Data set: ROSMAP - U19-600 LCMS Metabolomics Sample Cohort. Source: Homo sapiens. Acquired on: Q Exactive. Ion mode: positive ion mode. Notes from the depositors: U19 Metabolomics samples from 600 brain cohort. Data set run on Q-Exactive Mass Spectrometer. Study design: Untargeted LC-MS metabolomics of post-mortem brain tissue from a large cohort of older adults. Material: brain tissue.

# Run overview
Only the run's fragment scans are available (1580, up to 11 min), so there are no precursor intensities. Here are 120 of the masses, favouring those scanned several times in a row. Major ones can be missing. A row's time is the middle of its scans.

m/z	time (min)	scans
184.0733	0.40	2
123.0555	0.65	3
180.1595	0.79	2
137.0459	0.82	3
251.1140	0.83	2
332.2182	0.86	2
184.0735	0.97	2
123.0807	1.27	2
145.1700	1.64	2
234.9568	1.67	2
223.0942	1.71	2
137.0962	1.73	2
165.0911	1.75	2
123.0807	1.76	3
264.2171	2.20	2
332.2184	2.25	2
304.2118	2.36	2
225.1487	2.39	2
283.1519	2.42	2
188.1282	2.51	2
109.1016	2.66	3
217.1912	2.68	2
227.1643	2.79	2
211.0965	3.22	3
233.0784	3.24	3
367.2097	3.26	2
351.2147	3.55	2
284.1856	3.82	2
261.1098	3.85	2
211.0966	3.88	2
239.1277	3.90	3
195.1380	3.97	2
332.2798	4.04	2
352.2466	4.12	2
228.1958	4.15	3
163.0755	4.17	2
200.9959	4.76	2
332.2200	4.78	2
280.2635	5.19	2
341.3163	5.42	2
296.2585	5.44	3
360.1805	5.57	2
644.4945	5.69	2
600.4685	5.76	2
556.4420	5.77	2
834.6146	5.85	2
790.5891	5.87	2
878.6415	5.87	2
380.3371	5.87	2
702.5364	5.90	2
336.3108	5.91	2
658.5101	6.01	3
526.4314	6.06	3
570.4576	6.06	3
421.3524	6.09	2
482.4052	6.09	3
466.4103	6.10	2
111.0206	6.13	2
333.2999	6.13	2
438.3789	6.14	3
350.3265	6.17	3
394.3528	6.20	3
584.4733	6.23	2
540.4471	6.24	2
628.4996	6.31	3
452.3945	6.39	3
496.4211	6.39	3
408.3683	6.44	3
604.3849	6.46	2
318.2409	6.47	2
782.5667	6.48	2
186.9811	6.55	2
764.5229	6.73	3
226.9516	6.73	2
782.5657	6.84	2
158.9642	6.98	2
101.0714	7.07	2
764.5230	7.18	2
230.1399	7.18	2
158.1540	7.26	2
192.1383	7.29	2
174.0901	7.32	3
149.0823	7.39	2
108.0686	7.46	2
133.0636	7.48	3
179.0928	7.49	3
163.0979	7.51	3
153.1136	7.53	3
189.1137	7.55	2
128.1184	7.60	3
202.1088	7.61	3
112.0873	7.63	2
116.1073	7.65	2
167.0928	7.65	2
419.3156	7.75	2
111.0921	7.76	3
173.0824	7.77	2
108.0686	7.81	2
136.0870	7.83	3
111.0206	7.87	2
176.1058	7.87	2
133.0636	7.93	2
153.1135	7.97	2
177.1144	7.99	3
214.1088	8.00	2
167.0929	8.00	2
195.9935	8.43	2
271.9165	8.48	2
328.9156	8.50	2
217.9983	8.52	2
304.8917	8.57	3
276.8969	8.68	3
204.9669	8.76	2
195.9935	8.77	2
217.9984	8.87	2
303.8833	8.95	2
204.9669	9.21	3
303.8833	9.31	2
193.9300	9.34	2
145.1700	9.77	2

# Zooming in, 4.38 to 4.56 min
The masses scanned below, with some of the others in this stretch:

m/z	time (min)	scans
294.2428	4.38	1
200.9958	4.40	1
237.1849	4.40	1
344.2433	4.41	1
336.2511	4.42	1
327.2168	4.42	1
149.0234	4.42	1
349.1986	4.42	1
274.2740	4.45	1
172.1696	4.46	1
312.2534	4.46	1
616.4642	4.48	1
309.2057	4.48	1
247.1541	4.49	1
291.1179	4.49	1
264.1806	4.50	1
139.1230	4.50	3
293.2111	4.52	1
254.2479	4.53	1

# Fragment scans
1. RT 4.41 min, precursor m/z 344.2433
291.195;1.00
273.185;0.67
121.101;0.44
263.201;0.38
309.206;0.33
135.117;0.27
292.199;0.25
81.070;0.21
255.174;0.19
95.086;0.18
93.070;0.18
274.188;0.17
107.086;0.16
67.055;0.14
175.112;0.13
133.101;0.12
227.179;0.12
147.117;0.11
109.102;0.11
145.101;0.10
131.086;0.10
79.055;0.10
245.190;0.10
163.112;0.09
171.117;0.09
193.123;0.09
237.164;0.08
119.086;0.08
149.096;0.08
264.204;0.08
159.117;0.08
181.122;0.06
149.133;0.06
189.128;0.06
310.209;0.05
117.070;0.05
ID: Likely formula C18H30O5 ([M+NH4]+, ion C18H34NO5+).
Fragment ions:
273.185 C18H25O2+
263.201 C17H27O2+
245.190 C17H25O+
227.179 C17H23+
189.128 C13H17O+
181.122 C11H17O2+
175.112 C12H15O+
171.117 C13H15+
163.112 C11H15O+
159.117 C12H15+
149.133 C11H17+
149.096 C10H13O+
147.117 C11H15+
145.101 C11H13+
135.117 C10H15+
133.101 C10H13+
131.086 C10H11+
121.101 C9H13+
119.086 C9H11+
117.070 C9H9+
109.102 C8H13+
107.086 C8H11+
95.086 C7H11+
93.070 C7H9+
81.070 C6H9+
79.055 C6H7+
67.055 C5H7+

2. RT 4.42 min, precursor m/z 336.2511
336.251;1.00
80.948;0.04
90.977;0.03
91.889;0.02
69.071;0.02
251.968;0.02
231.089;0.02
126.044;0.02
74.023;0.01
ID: The ion is C18H35NNaO3+. This scan alone may not settle the call.

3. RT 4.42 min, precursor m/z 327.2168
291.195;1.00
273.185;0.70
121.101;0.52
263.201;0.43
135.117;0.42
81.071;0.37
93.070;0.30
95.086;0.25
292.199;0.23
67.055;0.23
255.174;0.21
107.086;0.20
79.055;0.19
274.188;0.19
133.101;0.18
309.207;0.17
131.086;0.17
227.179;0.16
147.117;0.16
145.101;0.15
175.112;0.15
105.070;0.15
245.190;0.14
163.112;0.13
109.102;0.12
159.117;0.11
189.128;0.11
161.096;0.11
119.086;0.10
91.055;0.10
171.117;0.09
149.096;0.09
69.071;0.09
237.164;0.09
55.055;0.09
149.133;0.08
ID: Elutes with scan 1, and the two masses fit one molecule, C18H30O5, as [M+NH4]+ there and [M+H]+ here. So this ion is probably C18H31O5+.
Fragment ions:
309.207 C18H29O4+ loss of H2O
273.185 C18H25O2+ loss of 3 H2O
263.201 C17H27O2+ loss of CH2O2 + H2O
237.164 C18H21+
227.179 C17H23+
175.112 C12H15O+
171.117 C13H15+
163.112 C11H15O+
161.096 C11H13O+
159.117 C12H15+
149.133 C11H17+
149.096 C10H13O+
147.117 C11H15+
145.101 C11H13+
135.117 C10H15+
133.101 C10H13+
131.086 C10H11+
121.101 C9H13+
119.086 C9H11+
109.102 C8H13+
107.086 C8H11+
105.070 C8H9+
95.086 C7H11+
93.070 C7H9+
91.055 C7H7+
81.071 C6H9+
79.055 C6H7+
69.071 C5H9+
67.055 C5H7+
55.055 C4H7+

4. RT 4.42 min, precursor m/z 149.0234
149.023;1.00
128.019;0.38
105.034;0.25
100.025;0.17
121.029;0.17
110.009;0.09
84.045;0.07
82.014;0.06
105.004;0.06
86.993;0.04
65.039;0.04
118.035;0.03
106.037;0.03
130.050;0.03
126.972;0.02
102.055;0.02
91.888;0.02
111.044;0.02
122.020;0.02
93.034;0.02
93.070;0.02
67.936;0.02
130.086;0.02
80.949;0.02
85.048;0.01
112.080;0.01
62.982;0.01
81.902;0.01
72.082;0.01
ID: The ion is C8H5O3+.

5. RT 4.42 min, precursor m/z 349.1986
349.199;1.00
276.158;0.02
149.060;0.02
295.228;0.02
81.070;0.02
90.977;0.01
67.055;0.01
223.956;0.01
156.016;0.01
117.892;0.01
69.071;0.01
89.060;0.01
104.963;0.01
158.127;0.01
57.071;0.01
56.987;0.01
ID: Comes out with scan 1, and together they fit one molecule, C18H30O5, as [M+NH4]+ there and [M+Na]+ here. That would make the ion C18H30NaO5+.

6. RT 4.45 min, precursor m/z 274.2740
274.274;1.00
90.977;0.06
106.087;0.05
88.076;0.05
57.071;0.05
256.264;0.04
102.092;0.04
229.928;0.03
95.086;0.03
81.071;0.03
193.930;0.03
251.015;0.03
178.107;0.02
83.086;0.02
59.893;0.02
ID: The ion is C16H36NO2+.
Fragment ions:
274.274 C16H36NO2+ precursor
256.264 C16H34NO+ loss of H2O
106.087 C4H12NO2+
102.092 C5H12NO+
95.086 C7H11+
88.076 C4H10NO+
83.086 C6H11+
81.071 C6H9+
57.071 C4H9+

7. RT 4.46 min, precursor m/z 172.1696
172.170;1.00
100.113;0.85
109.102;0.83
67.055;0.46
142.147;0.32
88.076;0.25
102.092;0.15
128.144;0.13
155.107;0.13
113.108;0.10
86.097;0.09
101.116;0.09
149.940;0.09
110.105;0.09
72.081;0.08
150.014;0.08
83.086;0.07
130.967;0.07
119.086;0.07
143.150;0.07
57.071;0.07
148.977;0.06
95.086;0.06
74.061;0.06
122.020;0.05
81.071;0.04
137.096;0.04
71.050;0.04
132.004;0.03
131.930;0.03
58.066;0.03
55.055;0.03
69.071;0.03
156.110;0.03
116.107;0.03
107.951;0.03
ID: Likely formula C10H21NO ([M+H]+, ion C10H22NO+).
Fragment ions:
172.170 C10H22NO+ precursor
128.144 C8H18N+ loss of C2H4O
109.102 C8H13+
102.092 C5H12NO+ loss of C5H10
100.113 C6H14N+ loss of C4H8O
95.086 C7H11+
88.076 C4H10NO+ loss of C6H12
86.097 C5H12N+ loss of C5H10O
83.086 C6H11+ loss of C4H11NO
81.071 C6H9+
74.061 C3H8NO+ loss of C7H14
72.081 C4H10N+
71.050 C4H7O+
67.055 C5H7+
57.071 C4H9+

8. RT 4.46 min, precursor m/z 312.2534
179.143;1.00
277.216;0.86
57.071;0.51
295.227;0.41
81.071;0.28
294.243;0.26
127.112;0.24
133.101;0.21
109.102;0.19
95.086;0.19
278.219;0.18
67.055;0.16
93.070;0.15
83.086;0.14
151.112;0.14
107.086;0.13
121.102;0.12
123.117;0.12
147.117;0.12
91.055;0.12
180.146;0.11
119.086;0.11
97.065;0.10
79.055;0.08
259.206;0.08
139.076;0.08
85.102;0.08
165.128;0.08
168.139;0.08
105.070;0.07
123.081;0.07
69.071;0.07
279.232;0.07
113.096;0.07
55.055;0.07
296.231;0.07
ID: The ion is C18H34NO3+.
Fragment ions:
295.227 C18H31O3+ loss of NH3
294.243 C18H32NO2+ loss of H2O
277.216 C18H29O2+ loss of H2O + NH3
259.206 C18H27O+ loss of 2 H2O + NH3
179.143 C12H19O+
168.139 C10H18NO+
165.128 C11H17O+
151.112 C10H15O+
147.117 C11H15+
139.076 C8H11O2+
133.101 C10H13+
127.112 C8H15O+
123.117 C9H15+
123.081 C8H11O+
121.102 C9H13+
119.086 C9H11+
113.096 C7H13O+
109.102 C8H13+
107.086 C8H11+
105.070 C8H9+
97.065 C6H9O+
95.086 C7H11+
93.070 C7H9+
91.055 C7H7+
85.102 C6H13+
83.086 C6H11+
81.071 C6H9+
79.055 C6H7+
69.071 C5H9+
67.055 C5H7+
57.071 C4H9+
55.055 C4H7+

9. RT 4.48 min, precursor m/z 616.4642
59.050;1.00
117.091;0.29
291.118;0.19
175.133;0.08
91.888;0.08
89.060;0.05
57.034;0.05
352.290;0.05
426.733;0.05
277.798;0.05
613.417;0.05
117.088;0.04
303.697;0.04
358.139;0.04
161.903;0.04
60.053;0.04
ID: [M+NH4]+ of C30H62O11, probably PPG (10), CC(O)COC(C)COC(C)COC(C)COC(C)COC(C)COC(C)COC(C)COC(C)COC(C)CO. Class: Organooxygen compounds.
Fragment ions:
175.133 C9H19O3+
117.091 C6H13O2+
89.060 C4H9O2+ (piece *COC(C)CO)
59.050 C3H7O+
57.034 C3H5O+
Ranked candidates for C30H62O11 [M+NH4]+:
PPG (10), CC(O)COC(C)COC(C)COC(C)COC(C)COC(C)COC(C)COC(C)COC(C)COC(C)CO (0.83)
not listed (0.17)

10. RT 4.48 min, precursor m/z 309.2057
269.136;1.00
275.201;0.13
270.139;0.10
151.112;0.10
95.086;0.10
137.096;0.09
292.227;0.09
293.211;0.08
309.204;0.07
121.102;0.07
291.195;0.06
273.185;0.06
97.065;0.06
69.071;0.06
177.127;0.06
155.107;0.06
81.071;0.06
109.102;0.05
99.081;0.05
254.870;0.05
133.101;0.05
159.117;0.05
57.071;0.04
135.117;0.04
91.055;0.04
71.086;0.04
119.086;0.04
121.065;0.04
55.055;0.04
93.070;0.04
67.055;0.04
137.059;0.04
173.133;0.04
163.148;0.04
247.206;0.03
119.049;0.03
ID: The ion is C18H29O4+. This scan alone may not settle the call. Some main peaks are unassigned, so the spectrum may be mixed.

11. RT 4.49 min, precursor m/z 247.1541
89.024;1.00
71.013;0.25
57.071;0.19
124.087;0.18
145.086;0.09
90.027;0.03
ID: Tentatively dibutyl (s)-malate, CCCCOC(=O)CC(O)C(=O)OCCCC (C12H22O5, [M+H]+).
Fragment ions:
145.086 C7H13O3+
89.024 C3H5O3+
71.013 C3H3O2+
57.071 C4H9+
Ranked candidates for C12H22O5 [M+H]+:
dibutyl (s)-malate, CCCCOC(=O)CC(O)C(=O)OCCCC (0.67)
not listed (0.33)

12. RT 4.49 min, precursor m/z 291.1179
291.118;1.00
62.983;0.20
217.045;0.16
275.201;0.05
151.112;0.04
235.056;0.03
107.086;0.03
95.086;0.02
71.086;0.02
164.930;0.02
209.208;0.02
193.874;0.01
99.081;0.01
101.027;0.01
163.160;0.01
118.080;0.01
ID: Appears at about the same time as scan 11, and together they fit one molecule, C12H22O5, as [M+H]+ there and [M+2Na-H]+ here. Without that clue: Mass differences fit C4H8 to 235.056. Fragments with one fitting formula: 151.112 C10H15O+, 107.086 C8H11+, 99.081 C6H11O+, 95.086 C7H11+. No formula scored well. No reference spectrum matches.

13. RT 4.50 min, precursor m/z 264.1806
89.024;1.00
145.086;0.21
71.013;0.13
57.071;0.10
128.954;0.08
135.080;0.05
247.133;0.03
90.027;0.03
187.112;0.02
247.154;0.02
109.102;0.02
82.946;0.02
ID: Comes out with scan 11, and together they fit one molecule, C12H22O5, as [M+H]+ there and [M+NH4]+ here. [M+NH4]+ of C12H22O5, probably dibutyl (s)-malate, CCCCOC(=O)CC(O)C(=O)OCCCC.
Fragment ions:
145.086 C7H13O3+
135.080 C9H11O+
89.024 C3H5O3+
71.013 C3H3O2+
57.071 C4H9+ (piece *CCCC)
Ranked candidates for C12H22O5 [M+NH4]+:
dibutyl (s)-malate, CCCCOC(=O)CC(O)C(=O)OCCCC (0.72)
not listed (0.28)

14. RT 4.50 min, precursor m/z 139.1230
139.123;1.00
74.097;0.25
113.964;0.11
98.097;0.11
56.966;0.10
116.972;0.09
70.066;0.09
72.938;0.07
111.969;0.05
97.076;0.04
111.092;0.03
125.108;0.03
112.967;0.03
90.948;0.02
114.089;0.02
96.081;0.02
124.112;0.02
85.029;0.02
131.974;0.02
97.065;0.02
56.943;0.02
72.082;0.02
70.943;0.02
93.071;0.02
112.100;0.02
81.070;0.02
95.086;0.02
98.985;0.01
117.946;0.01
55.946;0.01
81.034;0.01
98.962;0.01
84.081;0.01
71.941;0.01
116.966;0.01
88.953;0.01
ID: Best ion formula, uncertain: C8H15N2+. The call may need more than this one scan.
Fragment ions:
139.123 C8H15N2+ precursor
125.108 C7H13N2+ loss of CH2
111.092 C6H11N2+ loss of C2H4
98.097 C6H12N+ loss of C2H3N
97.076 C5H9N2+ loss of C3H6
96.081 C6H10N+ loss of C2H5N
95.086 C7H11+ loss of CH4N2
93.071 C7H9+ loss of CH6N2
84.081 C5H10N+ loss of C3H5N
81.070 C6H9+ loss of C2H6N2
74.097 C4H12N+ loss of C4H3N
72.082 C4H10N+ loss of C4H5N
70.066 C4H8N+ loss of C4H7N

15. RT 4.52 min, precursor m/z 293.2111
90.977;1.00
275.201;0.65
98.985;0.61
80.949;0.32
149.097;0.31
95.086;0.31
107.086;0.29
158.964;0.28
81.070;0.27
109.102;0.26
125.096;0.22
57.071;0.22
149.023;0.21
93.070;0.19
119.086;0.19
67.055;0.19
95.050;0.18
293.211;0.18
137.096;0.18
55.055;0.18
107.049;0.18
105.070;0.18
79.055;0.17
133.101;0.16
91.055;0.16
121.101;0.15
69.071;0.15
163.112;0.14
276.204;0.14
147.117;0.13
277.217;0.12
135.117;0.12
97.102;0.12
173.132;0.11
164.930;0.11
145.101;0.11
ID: Likely formula C18H28O3 ([M+H]+, ion C18H29O3+).
Fragment ions:
293.211 C18H29O3+ precursor
275.201 C18H27O2+ loss of H2O
173.132 C13H17+
163.112 C11H15O+
149.097 C10H13O+
147.117 C11H15+
145.101 C11H13+
137.096 C9H13O+
135.117 C10H15+
133.101 C10H13+
125.096 C8H13O+
121.101 C9H13+
119.086 C9H11+
109.102 C8H13+
107.086 C8H11+
107.049 C7H7O+
105.070 C8H9+
97.102 C7H13+
95.086 C7H11+
95.050 C6H7O+
93.070 C7H9+
91.055 C7H7+
81.070 C6H9+
79.055 C6H7+
69.071 C5H9+
67.055 C5H7+
57.071 C4H9+
55.055 C4H7+

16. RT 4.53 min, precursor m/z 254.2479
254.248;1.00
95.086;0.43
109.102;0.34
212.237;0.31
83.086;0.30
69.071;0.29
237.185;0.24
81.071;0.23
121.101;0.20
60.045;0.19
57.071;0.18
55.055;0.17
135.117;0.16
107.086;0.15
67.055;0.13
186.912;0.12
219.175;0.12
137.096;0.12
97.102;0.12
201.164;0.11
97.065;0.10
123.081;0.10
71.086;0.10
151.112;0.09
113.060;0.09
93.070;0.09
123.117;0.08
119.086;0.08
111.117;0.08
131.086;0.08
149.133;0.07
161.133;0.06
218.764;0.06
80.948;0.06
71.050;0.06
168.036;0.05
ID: The ion is C16H32NO+.
Fragment ions:
254.248 C16H32NO+ precursor
212.237 C14H30N+ loss of C2H2O
137.096 C9H13O+
135.117 C10H15+
123.117 C9H15+
123.081 C8H11O+
121.101 C9H13+
119.086 C9H11+
111.117 C8H15+
109.102 C8H13+
107.086 C8H11+
97.102 C7H13+
97.065 C6H9O+
95.086 C7H11+
93.070 C7H9+
83.086 C6H11+
81.071 C6H9+
71.086 C5H11+
71.050 C4H7O+
69.071 C5H9+
67.055 C5H7+
60.045 C2H6NO+
57.071 C4H9+
55.055 C4H7+

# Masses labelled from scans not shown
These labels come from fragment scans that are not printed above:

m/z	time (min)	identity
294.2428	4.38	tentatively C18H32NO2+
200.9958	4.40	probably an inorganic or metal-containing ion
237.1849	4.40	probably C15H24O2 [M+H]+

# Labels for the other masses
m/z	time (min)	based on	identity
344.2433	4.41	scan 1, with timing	probably [M+NH4]+ of the molecule that gives 327.2168 (C18H30O5)
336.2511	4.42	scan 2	probably C18H35NNaO3+
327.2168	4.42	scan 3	probably C18H30O5 [M+H]+
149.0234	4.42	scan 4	probably C8H5O3+
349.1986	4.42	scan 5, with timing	probably [M+Na]+ of the molecule that gives 327.2168 (C18H30O5)
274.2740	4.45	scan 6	C16H36NO2+
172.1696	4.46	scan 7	probably C10H21NO [M+H]+
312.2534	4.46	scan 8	C18H34NO3+
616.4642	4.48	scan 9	likely PPG (10), C30H62O11 [M+NH4]+, usually a lab contaminant
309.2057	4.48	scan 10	probably C18H29O4+ (the spectrum may be mixed)
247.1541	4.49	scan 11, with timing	probably [M+H]+ of the molecule that gives 264.1806 (likely dibutyl (s)-malate), usually a lab contaminant
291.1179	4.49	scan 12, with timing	probably [M+2Na-H]+ of the molecule that gives 264.1806 (likely dibutyl (s)-malate), usually a lab contaminant
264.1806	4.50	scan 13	likely dibutyl (s)-malate, C12H22O5 [M+NH4]+, usually a lab contaminant
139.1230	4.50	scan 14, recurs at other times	tentatively C8H15N2+ (perhaps background, or a peak's tail)
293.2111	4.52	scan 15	probably C18H28O3 [M+H]+
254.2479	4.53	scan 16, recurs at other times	C16H32NO+ (perhaps background, or a peak's tail)

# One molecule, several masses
- At 4.42 min, 3 masses probably come from one molecule, C18H30O5: 327.2168 [M+H]+, 349.1986 [M+Na]+ and 344.2433 [M+NH4]+.
- At 4.50 min, 3 masses probably come from one molecule, likely dibutyl (s)-malate (C12H22O5), usually a lab contaminant: 264.1806 [M+NH4]+, 247.1541 [M+H]+ and 291.1179 [M+2Na-H]+.